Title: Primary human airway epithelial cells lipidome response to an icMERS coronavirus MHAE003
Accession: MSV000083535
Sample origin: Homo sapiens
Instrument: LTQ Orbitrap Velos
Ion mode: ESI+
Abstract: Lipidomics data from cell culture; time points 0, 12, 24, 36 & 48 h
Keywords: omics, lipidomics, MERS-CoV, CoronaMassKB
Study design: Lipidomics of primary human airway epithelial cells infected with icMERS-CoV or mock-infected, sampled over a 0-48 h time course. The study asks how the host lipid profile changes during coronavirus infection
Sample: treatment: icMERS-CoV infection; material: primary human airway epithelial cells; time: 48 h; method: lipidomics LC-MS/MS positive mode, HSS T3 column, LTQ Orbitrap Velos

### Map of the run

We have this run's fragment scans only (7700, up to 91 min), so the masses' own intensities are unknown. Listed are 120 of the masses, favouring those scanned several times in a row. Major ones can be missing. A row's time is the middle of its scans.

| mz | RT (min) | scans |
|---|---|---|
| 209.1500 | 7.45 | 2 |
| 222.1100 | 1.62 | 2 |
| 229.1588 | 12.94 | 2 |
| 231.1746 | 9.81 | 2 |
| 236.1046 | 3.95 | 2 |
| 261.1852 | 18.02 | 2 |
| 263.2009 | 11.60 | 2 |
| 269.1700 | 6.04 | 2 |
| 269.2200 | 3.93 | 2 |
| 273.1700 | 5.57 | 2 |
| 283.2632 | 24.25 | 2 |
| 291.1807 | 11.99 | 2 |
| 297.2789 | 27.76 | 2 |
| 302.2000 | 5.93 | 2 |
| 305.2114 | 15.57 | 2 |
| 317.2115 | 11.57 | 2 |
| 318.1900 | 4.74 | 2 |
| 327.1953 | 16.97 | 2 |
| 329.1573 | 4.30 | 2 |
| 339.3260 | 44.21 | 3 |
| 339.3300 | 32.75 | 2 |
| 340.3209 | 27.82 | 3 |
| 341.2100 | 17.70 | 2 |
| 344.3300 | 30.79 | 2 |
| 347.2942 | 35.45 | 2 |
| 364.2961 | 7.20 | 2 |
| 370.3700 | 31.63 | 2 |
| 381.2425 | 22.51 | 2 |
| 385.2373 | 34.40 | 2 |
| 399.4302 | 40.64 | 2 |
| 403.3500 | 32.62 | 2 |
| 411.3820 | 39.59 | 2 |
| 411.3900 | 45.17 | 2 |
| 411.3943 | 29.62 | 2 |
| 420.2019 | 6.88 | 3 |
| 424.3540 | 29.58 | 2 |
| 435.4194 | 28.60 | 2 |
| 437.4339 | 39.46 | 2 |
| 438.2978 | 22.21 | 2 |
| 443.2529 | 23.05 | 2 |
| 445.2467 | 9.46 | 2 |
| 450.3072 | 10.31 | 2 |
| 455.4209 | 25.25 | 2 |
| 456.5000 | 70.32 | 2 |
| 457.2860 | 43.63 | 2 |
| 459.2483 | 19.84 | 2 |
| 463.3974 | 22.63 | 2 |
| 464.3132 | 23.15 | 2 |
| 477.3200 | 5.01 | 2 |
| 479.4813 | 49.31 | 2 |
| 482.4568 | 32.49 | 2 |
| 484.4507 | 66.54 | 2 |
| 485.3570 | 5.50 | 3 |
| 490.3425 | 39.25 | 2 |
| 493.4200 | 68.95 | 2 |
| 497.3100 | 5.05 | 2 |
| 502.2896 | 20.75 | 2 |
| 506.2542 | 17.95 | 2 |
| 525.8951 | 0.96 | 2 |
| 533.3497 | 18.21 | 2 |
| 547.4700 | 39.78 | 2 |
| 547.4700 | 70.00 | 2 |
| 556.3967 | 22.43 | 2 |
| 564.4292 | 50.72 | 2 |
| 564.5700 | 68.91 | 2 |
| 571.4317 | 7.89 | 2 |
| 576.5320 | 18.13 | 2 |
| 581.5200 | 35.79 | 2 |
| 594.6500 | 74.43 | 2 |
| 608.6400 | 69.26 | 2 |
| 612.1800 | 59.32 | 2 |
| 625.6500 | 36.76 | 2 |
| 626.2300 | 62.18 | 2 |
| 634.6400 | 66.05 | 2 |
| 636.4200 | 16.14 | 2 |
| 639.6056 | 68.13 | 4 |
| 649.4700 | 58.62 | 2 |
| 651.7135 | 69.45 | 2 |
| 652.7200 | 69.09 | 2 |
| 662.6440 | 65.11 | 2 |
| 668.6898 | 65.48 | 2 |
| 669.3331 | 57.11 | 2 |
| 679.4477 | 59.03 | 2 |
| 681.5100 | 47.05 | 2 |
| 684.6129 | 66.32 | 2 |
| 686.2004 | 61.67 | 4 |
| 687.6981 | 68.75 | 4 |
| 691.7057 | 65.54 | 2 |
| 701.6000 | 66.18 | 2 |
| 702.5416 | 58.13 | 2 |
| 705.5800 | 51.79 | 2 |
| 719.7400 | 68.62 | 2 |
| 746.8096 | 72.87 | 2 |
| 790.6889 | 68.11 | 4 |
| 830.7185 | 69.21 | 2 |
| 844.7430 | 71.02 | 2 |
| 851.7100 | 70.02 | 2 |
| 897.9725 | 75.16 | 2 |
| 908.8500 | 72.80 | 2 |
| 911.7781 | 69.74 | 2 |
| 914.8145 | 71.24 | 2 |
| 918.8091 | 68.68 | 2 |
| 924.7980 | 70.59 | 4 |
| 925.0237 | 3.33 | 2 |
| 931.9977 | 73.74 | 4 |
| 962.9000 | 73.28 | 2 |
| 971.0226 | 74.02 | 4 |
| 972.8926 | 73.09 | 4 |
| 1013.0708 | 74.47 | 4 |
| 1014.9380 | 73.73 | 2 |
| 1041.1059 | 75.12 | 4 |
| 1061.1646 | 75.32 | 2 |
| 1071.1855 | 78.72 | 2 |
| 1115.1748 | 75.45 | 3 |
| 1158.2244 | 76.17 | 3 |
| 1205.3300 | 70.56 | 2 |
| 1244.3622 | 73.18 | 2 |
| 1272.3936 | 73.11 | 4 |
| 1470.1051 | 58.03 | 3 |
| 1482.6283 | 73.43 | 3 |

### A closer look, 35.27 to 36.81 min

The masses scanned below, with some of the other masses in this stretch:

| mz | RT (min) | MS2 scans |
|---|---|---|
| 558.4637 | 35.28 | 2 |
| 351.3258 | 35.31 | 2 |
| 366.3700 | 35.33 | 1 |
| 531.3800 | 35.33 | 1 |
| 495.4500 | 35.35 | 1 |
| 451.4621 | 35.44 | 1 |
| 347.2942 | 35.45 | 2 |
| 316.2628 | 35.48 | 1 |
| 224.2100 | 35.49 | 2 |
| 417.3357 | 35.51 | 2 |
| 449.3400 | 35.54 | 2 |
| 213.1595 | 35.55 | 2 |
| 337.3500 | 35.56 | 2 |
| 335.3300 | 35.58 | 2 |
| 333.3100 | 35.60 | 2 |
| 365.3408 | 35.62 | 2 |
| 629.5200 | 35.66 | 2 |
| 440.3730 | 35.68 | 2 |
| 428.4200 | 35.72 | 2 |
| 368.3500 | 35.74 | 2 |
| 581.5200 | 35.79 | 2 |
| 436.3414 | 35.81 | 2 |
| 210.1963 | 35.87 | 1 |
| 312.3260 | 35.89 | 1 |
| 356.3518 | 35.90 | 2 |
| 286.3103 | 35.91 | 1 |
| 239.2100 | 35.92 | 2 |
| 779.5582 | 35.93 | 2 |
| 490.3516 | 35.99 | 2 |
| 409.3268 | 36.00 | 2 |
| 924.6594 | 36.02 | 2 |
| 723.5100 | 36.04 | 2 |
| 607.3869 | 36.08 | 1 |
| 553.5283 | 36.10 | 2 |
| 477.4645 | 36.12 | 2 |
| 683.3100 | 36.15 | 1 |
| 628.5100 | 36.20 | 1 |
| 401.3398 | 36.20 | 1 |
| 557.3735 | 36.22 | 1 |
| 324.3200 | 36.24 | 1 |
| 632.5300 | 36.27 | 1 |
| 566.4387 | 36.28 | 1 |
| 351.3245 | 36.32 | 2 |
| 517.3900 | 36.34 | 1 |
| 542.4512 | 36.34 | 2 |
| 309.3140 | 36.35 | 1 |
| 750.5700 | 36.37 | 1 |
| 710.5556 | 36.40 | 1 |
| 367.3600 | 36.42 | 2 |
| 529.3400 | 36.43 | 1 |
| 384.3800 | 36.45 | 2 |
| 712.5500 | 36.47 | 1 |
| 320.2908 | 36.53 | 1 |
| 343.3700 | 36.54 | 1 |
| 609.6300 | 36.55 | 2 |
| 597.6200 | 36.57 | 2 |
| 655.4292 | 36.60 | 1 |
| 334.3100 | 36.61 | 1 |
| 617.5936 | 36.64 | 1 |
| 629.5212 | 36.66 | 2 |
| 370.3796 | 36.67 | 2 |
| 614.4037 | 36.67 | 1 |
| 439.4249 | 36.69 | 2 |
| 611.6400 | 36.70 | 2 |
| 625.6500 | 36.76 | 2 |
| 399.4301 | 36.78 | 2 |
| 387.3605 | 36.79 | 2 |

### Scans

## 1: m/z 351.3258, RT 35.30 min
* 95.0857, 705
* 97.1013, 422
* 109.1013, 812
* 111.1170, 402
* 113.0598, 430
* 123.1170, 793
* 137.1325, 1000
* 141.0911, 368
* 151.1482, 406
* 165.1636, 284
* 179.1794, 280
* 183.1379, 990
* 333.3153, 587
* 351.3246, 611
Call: Ion formula C23H43O2+; adduct and structure open. Estimated probability 0.98.
Peak assignments:
351.3246 C23H43O2+ (precursor)
333.3153 C23H41O+ loss of H2O
183.1379 C11H19O2+
179.1794 C13H23+
165.1636 C12H21+
151.1482 C11H19+
141.0911 C8H13O2+
137.1325 C10H17+
123.1170 C9H15+
113.0598 C6H9O2+
111.1170 C8H15+
109.1013 C8H13+
97.1013 C7H13+
95.0857 C7H11+

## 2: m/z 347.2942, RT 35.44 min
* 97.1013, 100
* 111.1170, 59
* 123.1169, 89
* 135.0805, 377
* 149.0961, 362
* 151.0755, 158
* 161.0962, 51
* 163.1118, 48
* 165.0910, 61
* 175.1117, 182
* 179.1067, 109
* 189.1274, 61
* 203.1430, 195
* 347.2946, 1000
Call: Ion formula C23H39O2+; adduct and structure open. Estimated probability 0.93.
Peak assignments:
347.2946 C23H39O2+ (precursor)
203.1430 C14H19O+
189.1274 C13H17O+
179.1067 C11H15O2+
175.1117 C12H15O+
165.0910 C10H13O2+
163.1118 C11H15O+
161.0962 C11H13O+
151.0755 C9H11O2+
149.0961 C10H13O+
135.0805 C9H11O+
123.1169 C9H15+
111.1170 C8H15+
97.1013 C7H13+

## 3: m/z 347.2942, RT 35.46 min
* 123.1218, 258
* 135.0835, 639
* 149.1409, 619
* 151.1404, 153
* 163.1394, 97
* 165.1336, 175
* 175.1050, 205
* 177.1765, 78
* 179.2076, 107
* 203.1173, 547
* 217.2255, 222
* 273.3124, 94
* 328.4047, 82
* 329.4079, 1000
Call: Ion formula C23H39O2+; adduct and structure open. A better scan would help confirm this. Much of the strong signal is not assigned to this ion.

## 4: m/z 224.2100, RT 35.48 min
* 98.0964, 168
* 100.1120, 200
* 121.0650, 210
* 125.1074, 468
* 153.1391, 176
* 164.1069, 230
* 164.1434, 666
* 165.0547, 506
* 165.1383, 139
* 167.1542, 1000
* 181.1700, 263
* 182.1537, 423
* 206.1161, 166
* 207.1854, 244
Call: Likely formula C13H25N3 ([M+H]+, ion C13H26N3+). A better scan would help confirm this. Estimated probability 0.79.
Peak assignments:
207.1854 C13H23N2+ loss of NH3
181.1700 C11H21N2+ loss of C2H5N
167.1542 C10H19N2+ loss of C3H7N
165.1383 C10H17N2+ loss of C3H9N
164.1434 C11H18N+ loss of C2H8N2
153.1391 C9H17N2+ loss of C4H9N
125.1074 C7H13N2+ loss of C6H13N
100.1120 C6H14N+
98.0964 C6H12N+

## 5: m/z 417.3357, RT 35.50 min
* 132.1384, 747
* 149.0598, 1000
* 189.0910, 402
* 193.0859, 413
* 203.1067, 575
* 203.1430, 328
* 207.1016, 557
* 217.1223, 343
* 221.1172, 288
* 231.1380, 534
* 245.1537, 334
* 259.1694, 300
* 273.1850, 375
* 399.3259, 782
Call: Ion formula C27H45O3+; adduct and structure open. Estimated probability 0.98.
Peak assignments:
399.3259 C27H43O2+ loss of H2O
273.1850 C18H25O2+
259.1694 C17H23O2+
245.1537 C16H21O2+
231.1380 C15H19O2+
221.1172 C13H17O3+
217.1223 C14H17O2+
207.1016 C12H15O3+
203.1430 C14H19O+
203.1067 C13H15O2+
193.0859 C11H13O3+
189.0910 C12H13O2+
149.0598 C9H9O2+

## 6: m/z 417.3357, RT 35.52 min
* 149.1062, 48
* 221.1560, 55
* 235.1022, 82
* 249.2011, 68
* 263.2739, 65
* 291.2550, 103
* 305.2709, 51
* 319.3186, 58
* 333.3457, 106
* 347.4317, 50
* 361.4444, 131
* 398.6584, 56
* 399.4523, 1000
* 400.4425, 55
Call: Ion formula C27H45O3+; adduct and structure open. A better scan would help confirm this. Much of the strong signal is not assigned to this ion.

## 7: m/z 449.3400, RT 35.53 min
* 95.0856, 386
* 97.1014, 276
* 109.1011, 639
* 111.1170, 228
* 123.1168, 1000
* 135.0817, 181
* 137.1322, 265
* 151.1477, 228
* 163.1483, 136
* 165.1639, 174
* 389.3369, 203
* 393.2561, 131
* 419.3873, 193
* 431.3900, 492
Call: Fragments with one fitting formula: 165.1639 C12H21+, 163.1483 C12H19+, 137.1322 C10H17+, 135.0817 C9H11O+, 123.1168 C9H15+, 111.1170 C8H15+, 109.1011 C8H13+, 97.1014 C7H13+, 95.0856 C7H11+.

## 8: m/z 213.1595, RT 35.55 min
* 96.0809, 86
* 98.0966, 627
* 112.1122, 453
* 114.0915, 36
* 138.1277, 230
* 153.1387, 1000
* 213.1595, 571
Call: Likely formula C11H20N2O2 ([M+H]+, ion C11H21N2O2+). Estimated probability 0.90.
Peak assignments:
213.1595 C11H21N2O2+ (precursor)
153.1387 C9H17N2+ loss of C2H4O2
138.1277 C9H16N+ loss of C2H5NO2
112.1122 C7H14N+
98.0966 C6H12N+
96.0809 C6H10N+

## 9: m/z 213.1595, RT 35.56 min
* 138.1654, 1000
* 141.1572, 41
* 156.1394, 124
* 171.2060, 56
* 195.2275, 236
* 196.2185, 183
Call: Ion formula probably C11H21N2O2+. Much of the strong signal is not assigned to this ion.

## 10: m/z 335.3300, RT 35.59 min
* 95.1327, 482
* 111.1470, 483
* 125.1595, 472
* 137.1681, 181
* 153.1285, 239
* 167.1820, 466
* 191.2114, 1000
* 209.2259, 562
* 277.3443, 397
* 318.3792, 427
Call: Ion formula C23H43O+; adduct and structure open. A better scan would help confirm this. Much of the strong signal is not assigned to this ion.

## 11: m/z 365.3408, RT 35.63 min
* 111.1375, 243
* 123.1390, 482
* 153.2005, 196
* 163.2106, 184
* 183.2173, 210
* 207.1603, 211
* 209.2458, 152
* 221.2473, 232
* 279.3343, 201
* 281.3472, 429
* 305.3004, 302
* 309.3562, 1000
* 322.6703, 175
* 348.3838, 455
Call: Ion formula C24H45O2+; adduct and structure open. A better scan would help confirm this. Much of the strong signal is not assigned to this ion.

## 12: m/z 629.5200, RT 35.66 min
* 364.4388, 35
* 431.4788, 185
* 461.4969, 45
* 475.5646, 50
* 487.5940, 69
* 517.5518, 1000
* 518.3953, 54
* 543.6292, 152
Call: Likely inorganic or metal-containing ion. Estimated probability 0.80.

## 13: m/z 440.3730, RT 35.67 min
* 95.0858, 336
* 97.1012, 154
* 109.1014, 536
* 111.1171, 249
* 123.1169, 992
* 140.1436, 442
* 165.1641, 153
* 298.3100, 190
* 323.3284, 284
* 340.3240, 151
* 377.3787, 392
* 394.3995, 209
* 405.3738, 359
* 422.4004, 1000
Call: Ion formula probably C26H50NO4+. Estimated probability 0.77.
Peak assignments:
298.3100 C19H40NO+
165.1641 C12H21+
140.1436 C9H18N+
123.1169 C9H15+
111.1171 C8H15+
109.1014 C8H13+
97.1012 C7H13+
95.0858 C7H11+

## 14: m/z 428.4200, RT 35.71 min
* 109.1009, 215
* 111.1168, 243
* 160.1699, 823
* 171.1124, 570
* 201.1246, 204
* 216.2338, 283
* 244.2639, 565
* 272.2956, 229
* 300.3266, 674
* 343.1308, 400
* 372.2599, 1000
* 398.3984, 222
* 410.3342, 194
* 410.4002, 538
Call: Fragments with one fitting formula: 160.1699 C9H22NO+, 111.1168 C8H15+, 109.1009 C8H13+.

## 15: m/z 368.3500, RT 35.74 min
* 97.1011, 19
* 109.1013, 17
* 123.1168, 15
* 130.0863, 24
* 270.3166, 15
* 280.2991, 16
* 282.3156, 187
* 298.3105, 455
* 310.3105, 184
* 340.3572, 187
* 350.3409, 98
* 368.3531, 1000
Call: Ion formula C23H46NO2+; adduct and structure open. Estimated probability 0.99.
Peak assignments:
368.3531 C23H46NO2+ (precursor)
350.3409 C23H44NO+ loss of H2O
340.3572 C22H46NO+ loss of CO
310.3105 C20H40NO+ loss of C3H6O
298.3105 C19H40NO+ loss of C4H6O
282.3156 C19H40N+ loss of C4H6O2
130.0863 C6H12NO2+
97.1011 C7H13+

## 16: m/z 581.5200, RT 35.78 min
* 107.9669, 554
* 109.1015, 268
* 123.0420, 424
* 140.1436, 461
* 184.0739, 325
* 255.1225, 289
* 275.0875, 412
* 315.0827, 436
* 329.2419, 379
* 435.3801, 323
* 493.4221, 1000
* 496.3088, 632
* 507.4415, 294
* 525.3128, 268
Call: Fragments with one fitting formula: 140.1436 C9H18N+, 109.1015 C8H13+.

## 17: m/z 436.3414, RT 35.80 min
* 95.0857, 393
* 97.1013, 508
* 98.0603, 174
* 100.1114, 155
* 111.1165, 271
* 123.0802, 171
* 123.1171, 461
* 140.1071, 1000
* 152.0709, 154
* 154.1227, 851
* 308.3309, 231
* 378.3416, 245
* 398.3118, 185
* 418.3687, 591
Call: Ion formula probably C26H46NO4+. Estimated probability 0.82.
Peak assignments:
308.3309 C21H42N+
154.1227 C9H16NO+
152.0709 C8H10NO2+
140.1071 C8H14NO+
123.1171 C9H15+
123.0802 C8H11O+
111.1165 C8H15+
100.1114 C6H14N+
98.0603 C5H8NO+
97.1013 C7H13+
95.0857 C7H11+

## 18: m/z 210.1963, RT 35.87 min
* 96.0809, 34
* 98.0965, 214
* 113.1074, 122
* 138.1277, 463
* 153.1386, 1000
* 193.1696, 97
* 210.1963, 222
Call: Likely formula C12H23N3 ([M+H]+, ion C12H24N3+). Estimated probability 0.85.
Peak assignments:
210.1963 C12H24N3+ (precursor)
193.1696 C12H21N2+ loss of NH3
153.1386 C9H17N2+ loss of C3H7N
138.1277 C9H16N+ loss of C3H8N2
113.1074 C6H13N2+ loss of C6H11N
98.0965 C6H12N+

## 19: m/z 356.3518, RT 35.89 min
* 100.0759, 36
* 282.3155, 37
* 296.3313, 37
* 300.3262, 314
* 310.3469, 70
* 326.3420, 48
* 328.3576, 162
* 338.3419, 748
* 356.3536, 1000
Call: Likely formula C22H45NO2 ([M+H]+, ion C22H46NO2+). Estimated probability 0.98.
Peak assignments:
356.3536 C22H46NO2+ (precursor)
338.3419 C22H44NO+ loss of H2O
328.3576 C21H46NO+ loss of CO
326.3420 C21H44NO+ loss of CH2O
310.3469 C21H44N+ loss of CH2O2
300.3262 C19H42NO+ loss of C3H4O
296.3313 C20H42N+ loss of C2H4O2
282.3155 C19H40N+ loss of C3H6O2
100.0759 C5H10NO+

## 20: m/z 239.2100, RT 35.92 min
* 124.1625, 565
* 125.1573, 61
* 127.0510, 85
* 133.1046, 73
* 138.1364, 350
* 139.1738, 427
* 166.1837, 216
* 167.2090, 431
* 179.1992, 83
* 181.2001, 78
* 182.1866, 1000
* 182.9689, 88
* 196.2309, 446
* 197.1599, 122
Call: Ion formula C14H27N2O+; adduct and structure open. A better scan would help confirm this. Much of the strong signal is not assigned to this ion.

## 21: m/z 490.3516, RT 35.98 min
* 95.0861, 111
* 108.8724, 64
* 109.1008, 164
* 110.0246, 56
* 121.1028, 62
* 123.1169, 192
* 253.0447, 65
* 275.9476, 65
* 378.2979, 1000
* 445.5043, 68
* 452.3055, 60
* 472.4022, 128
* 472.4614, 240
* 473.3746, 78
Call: Ion formula probably C29H48NO5+. A better scan would help confirm this. Estimated probability 0.74.
Peak assignments:
378.2979 C23H40NO3+
123.1169 C9H15+
110.0246 C5H4NO2+
109.1008 C8H13+
95.0861 C7H11+

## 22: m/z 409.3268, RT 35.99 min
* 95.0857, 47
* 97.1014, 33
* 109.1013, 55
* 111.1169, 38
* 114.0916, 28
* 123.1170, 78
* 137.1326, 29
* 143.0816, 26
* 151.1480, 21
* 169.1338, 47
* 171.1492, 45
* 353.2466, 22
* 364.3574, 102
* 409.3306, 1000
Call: Ion formula probably C25H45O4+. Estimated probability 0.77.
Peak assignments:
409.3306 C25H45O4+ (precursor)
151.1480 C11H19+
137.1326 C10H17+
123.1170 C9H15+
111.1169 C8H15+
109.1013 C8H13+
97.1014 C7H13+
95.0857 C7H11+

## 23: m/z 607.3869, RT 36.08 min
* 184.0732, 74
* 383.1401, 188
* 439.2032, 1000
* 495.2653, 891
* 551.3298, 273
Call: Likely formula C38H55O4P ([M+H]+, ion C38H56O4P+). A better scan would help confirm this. Estimated probability 0.78.
Candidates for C38H55O4P [M+H]+, with the chance of each:
CC(C)(C)c1ccc(OP(=O)(Oc2ccc(C(C)(C)C)cc2C(C)(C)C)Oc2ccc(C(C)(C)C)cc2C(C)(C)C)cc1 (in silico) 0.11
(2-tert-butylphenyl) bis(2,4-ditert-butylphenyl) phosphate, CC(C)(C)c1ccc(OP(=O)(Oc2ccccc2C(C)(C)C)Oc2ccc(C(C)(C)C)cc2C(C)(C)C)c(C(C)(C)C)c1 0.03
other 0.86
Peak assignments:
551.3298 C34H48O4P+ loss of C4H8
495.2653 C30H40O4P+
439.2032 C26H32O4P+
383.1401 C22H24O4P+

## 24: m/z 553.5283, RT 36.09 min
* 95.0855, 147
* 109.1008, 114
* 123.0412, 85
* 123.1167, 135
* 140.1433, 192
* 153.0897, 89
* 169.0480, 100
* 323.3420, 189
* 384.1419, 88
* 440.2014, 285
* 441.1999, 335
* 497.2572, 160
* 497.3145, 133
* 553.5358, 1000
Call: Fragments with one fitting formula: 140.1433 C9H18N+, 123.1167 C9H15+, 109.1008 C8H13+, 95.0855 C7H11+.

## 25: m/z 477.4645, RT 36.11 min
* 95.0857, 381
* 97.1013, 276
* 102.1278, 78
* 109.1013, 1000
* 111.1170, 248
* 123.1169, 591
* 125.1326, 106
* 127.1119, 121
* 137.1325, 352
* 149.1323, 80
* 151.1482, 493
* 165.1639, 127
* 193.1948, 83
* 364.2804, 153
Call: Ion formula probably C32H61O2+. Estimated probability 0.59.
Peak assignments:
193.1948 C14H25+
165.1639 C12H21+
151.1482 C11H19+
149.1323 C11H17+
137.1325 C10H17+
127.1119 C8H15O+
125.1326 C9H17+
123.1169 C9H15+
111.1170 C8H15+
109.1013 C8H13+
97.1013 C7H13+
95.0857 C7H11+

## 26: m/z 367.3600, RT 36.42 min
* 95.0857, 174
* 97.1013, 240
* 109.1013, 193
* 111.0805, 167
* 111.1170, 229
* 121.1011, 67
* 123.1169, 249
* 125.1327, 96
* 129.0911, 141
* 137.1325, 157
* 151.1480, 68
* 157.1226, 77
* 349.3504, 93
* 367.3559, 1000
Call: Precursor loses H2O to 349.3504. Fragments with one fitting formula: 151.1480 C11H19+, 137.1325 C10H17+, 125.1327 C9H17+, 123.1169 C9H15+, 121.1011 C9H13+, 111.1170 C8H15+, 109.1013 C8H13+, 97.1013 C7H13+, 95.0857 C7H11+.

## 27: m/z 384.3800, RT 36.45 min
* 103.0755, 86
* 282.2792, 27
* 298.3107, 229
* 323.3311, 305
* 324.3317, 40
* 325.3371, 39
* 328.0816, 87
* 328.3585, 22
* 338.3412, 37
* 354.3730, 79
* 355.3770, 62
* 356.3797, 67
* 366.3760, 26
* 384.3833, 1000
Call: Ion formula probably C24H50NO2+. Estimated probability 0.79.
Peak assignments:
384.3833 C24H50NO2+ (precursor)
366.3760 C24H48NO+ loss of H2O
354.3730 C23H48NO+ loss of CH2O
338.3412 C22H44NO+ loss of C2H6O
328.3585 C21H46NO+ loss of C3H4O
323.3311 C22H43O+ loss of C2H7NO
298.3107 C19H40NO+ loss of C5H10O
282.2792 C18H36NO+
103.0755 C5H11O2+

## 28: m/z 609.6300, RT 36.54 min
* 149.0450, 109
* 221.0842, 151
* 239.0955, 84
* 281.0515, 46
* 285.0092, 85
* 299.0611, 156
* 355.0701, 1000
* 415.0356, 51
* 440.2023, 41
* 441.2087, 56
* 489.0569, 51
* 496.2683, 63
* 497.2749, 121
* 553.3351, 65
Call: Likely siloxane background ion. Estimated probability 0.95.

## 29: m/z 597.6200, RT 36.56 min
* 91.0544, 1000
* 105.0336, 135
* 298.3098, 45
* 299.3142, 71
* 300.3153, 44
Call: Fragments with one fitting formula: 91.0544 C7H7+. Often a marker: 91.0544 (benzyl or tropylium); isomers are possible. Tentative formulas, best first: C39H81O3+, score 0.37.

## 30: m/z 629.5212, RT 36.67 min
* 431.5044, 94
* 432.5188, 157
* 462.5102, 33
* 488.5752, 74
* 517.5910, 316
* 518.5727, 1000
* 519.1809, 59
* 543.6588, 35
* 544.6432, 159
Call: Likely inorganic or metal-containing ion. A better scan would help confirm this. Estimated probability 0.78.

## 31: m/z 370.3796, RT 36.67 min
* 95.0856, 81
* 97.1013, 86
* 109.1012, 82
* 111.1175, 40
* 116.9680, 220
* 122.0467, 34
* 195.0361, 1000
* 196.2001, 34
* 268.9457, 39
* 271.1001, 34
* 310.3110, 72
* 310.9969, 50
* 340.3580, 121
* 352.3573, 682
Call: Fragments with one fitting formula: 109.1012 C8H13+, 97.1013 C7H13+, 95.0856 C7H11+.

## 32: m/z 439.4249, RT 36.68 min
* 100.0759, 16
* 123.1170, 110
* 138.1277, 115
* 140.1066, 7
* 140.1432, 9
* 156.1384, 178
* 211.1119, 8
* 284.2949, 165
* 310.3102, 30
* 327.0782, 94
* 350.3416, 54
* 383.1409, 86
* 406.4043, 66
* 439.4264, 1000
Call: Tentatively CCCCCCCCCCCCCCCCCC(=O)NC1CC(C)(C)N(O)C(C)(C)C1 or a related isomer (C27H54N2O2, [M+H]+). Estimated probability 0.63. Likely class: Fatty Acyls.
Peak assignments:
439.4264 C27H55N2O2+ (precursor)
350.3416 C23H44NO+ loss of C4H11NO
310.3102 C20H40NO+
284.2949 C18H38NO+
156.1384 C9H18NO+
140.1432 C9H18N+
140.1066 C8H14NO+
138.1277 C9H16N+
123.1170 C9H15+
100.0759 C5H10NO+

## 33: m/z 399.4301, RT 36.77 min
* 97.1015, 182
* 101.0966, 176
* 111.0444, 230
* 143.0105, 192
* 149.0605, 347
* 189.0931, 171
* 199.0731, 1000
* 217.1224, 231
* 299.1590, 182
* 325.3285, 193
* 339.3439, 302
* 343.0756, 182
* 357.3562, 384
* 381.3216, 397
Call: Fragments with one fitting formula: 97.1015 C7H13+.

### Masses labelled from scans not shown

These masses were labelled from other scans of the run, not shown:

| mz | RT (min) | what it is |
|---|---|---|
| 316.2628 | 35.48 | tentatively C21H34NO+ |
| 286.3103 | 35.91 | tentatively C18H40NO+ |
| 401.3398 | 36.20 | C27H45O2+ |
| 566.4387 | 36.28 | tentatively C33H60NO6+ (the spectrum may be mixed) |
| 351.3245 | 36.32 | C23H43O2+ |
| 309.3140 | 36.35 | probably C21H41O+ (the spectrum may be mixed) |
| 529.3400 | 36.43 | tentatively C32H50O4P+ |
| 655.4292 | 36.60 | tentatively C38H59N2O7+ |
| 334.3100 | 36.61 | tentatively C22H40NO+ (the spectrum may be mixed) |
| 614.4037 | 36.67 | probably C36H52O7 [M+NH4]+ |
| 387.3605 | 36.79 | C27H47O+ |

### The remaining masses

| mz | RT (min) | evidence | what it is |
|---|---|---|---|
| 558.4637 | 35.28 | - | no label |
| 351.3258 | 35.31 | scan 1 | C23H43O2+ |
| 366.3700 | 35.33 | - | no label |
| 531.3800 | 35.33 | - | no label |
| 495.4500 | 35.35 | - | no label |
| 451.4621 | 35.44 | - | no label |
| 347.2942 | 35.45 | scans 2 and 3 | C23H39O2+ |
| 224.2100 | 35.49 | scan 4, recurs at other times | probably C13H25N3 [M+H]+ (perhaps background, or a peak's tail) |
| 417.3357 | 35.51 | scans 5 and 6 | C27H45O3+ |
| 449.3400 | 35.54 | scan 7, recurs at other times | no label (perhaps background, or a peak's tail) |
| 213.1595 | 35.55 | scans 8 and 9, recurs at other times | probably C11H20N2O2 [M+H]+ (perhaps background, or a peak's tail) |
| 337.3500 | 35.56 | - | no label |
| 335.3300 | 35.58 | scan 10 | probably C23H43O+ (the spectrum may be mixed) |
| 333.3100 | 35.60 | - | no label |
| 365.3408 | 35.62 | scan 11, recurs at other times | probably C24H45O2+ (the spectrum may be mixed) (perhaps background, or a peak's tail) |
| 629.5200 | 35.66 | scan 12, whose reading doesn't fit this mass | no label |
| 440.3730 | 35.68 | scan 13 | tentatively C26H50NO4+ |
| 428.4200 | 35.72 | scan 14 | no label |
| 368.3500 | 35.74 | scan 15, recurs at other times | C23H46NO2+ (perhaps background, or a peak's tail) |
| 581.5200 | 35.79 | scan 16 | no label |
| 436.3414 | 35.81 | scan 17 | tentatively C26H46NO4+ |
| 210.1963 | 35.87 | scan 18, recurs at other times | probably C12H23N3 [M+H]+ (perhaps background, or a peak's tail) |
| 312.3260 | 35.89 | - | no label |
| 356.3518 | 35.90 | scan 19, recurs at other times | probably C22H45NO2 [M+H]+ (perhaps background, or a peak's tail) |
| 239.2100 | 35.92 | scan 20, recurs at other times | probably C14H27N2O+ (the spectrum may be mixed) (perhaps background, or a peak's tail) |
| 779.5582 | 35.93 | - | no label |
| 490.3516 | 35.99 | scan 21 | tentatively C29H48NO5+ |
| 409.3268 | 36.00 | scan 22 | tentatively C25H45O4+ |
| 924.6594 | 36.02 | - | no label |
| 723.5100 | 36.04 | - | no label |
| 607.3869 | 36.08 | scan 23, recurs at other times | probably C38H55O4P [M+H]+ (perhaps background, or a peak's tail) |
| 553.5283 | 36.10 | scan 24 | no label |
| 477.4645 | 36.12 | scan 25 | tentatively C32H61O2+ |
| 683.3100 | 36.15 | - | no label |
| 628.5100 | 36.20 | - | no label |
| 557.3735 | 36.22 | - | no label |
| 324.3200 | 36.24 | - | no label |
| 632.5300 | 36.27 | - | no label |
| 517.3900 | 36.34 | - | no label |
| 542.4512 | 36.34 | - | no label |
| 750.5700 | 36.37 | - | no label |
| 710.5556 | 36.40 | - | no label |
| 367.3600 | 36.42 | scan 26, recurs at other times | no label (perhaps background, or a peak's tail) |
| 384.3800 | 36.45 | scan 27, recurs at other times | tentatively C24H50NO2+ (perhaps background, or a peak's tail) |
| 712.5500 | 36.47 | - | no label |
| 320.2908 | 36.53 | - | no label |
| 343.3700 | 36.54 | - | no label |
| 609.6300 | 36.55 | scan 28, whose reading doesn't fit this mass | no label |
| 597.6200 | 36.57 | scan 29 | no label |
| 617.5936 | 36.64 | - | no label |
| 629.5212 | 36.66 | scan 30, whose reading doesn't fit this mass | no label |
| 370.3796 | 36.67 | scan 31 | no label |
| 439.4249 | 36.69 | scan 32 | tentatively CCCCCCCCCCCCCCCCCC(=O)NC1CC(C)(C)N(O)C(C)(C)C1 or an isomer, C27H54N2O2 [M+H]+, usually a lab contaminant |
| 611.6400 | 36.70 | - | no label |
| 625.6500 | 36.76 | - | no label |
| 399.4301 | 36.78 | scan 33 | no label |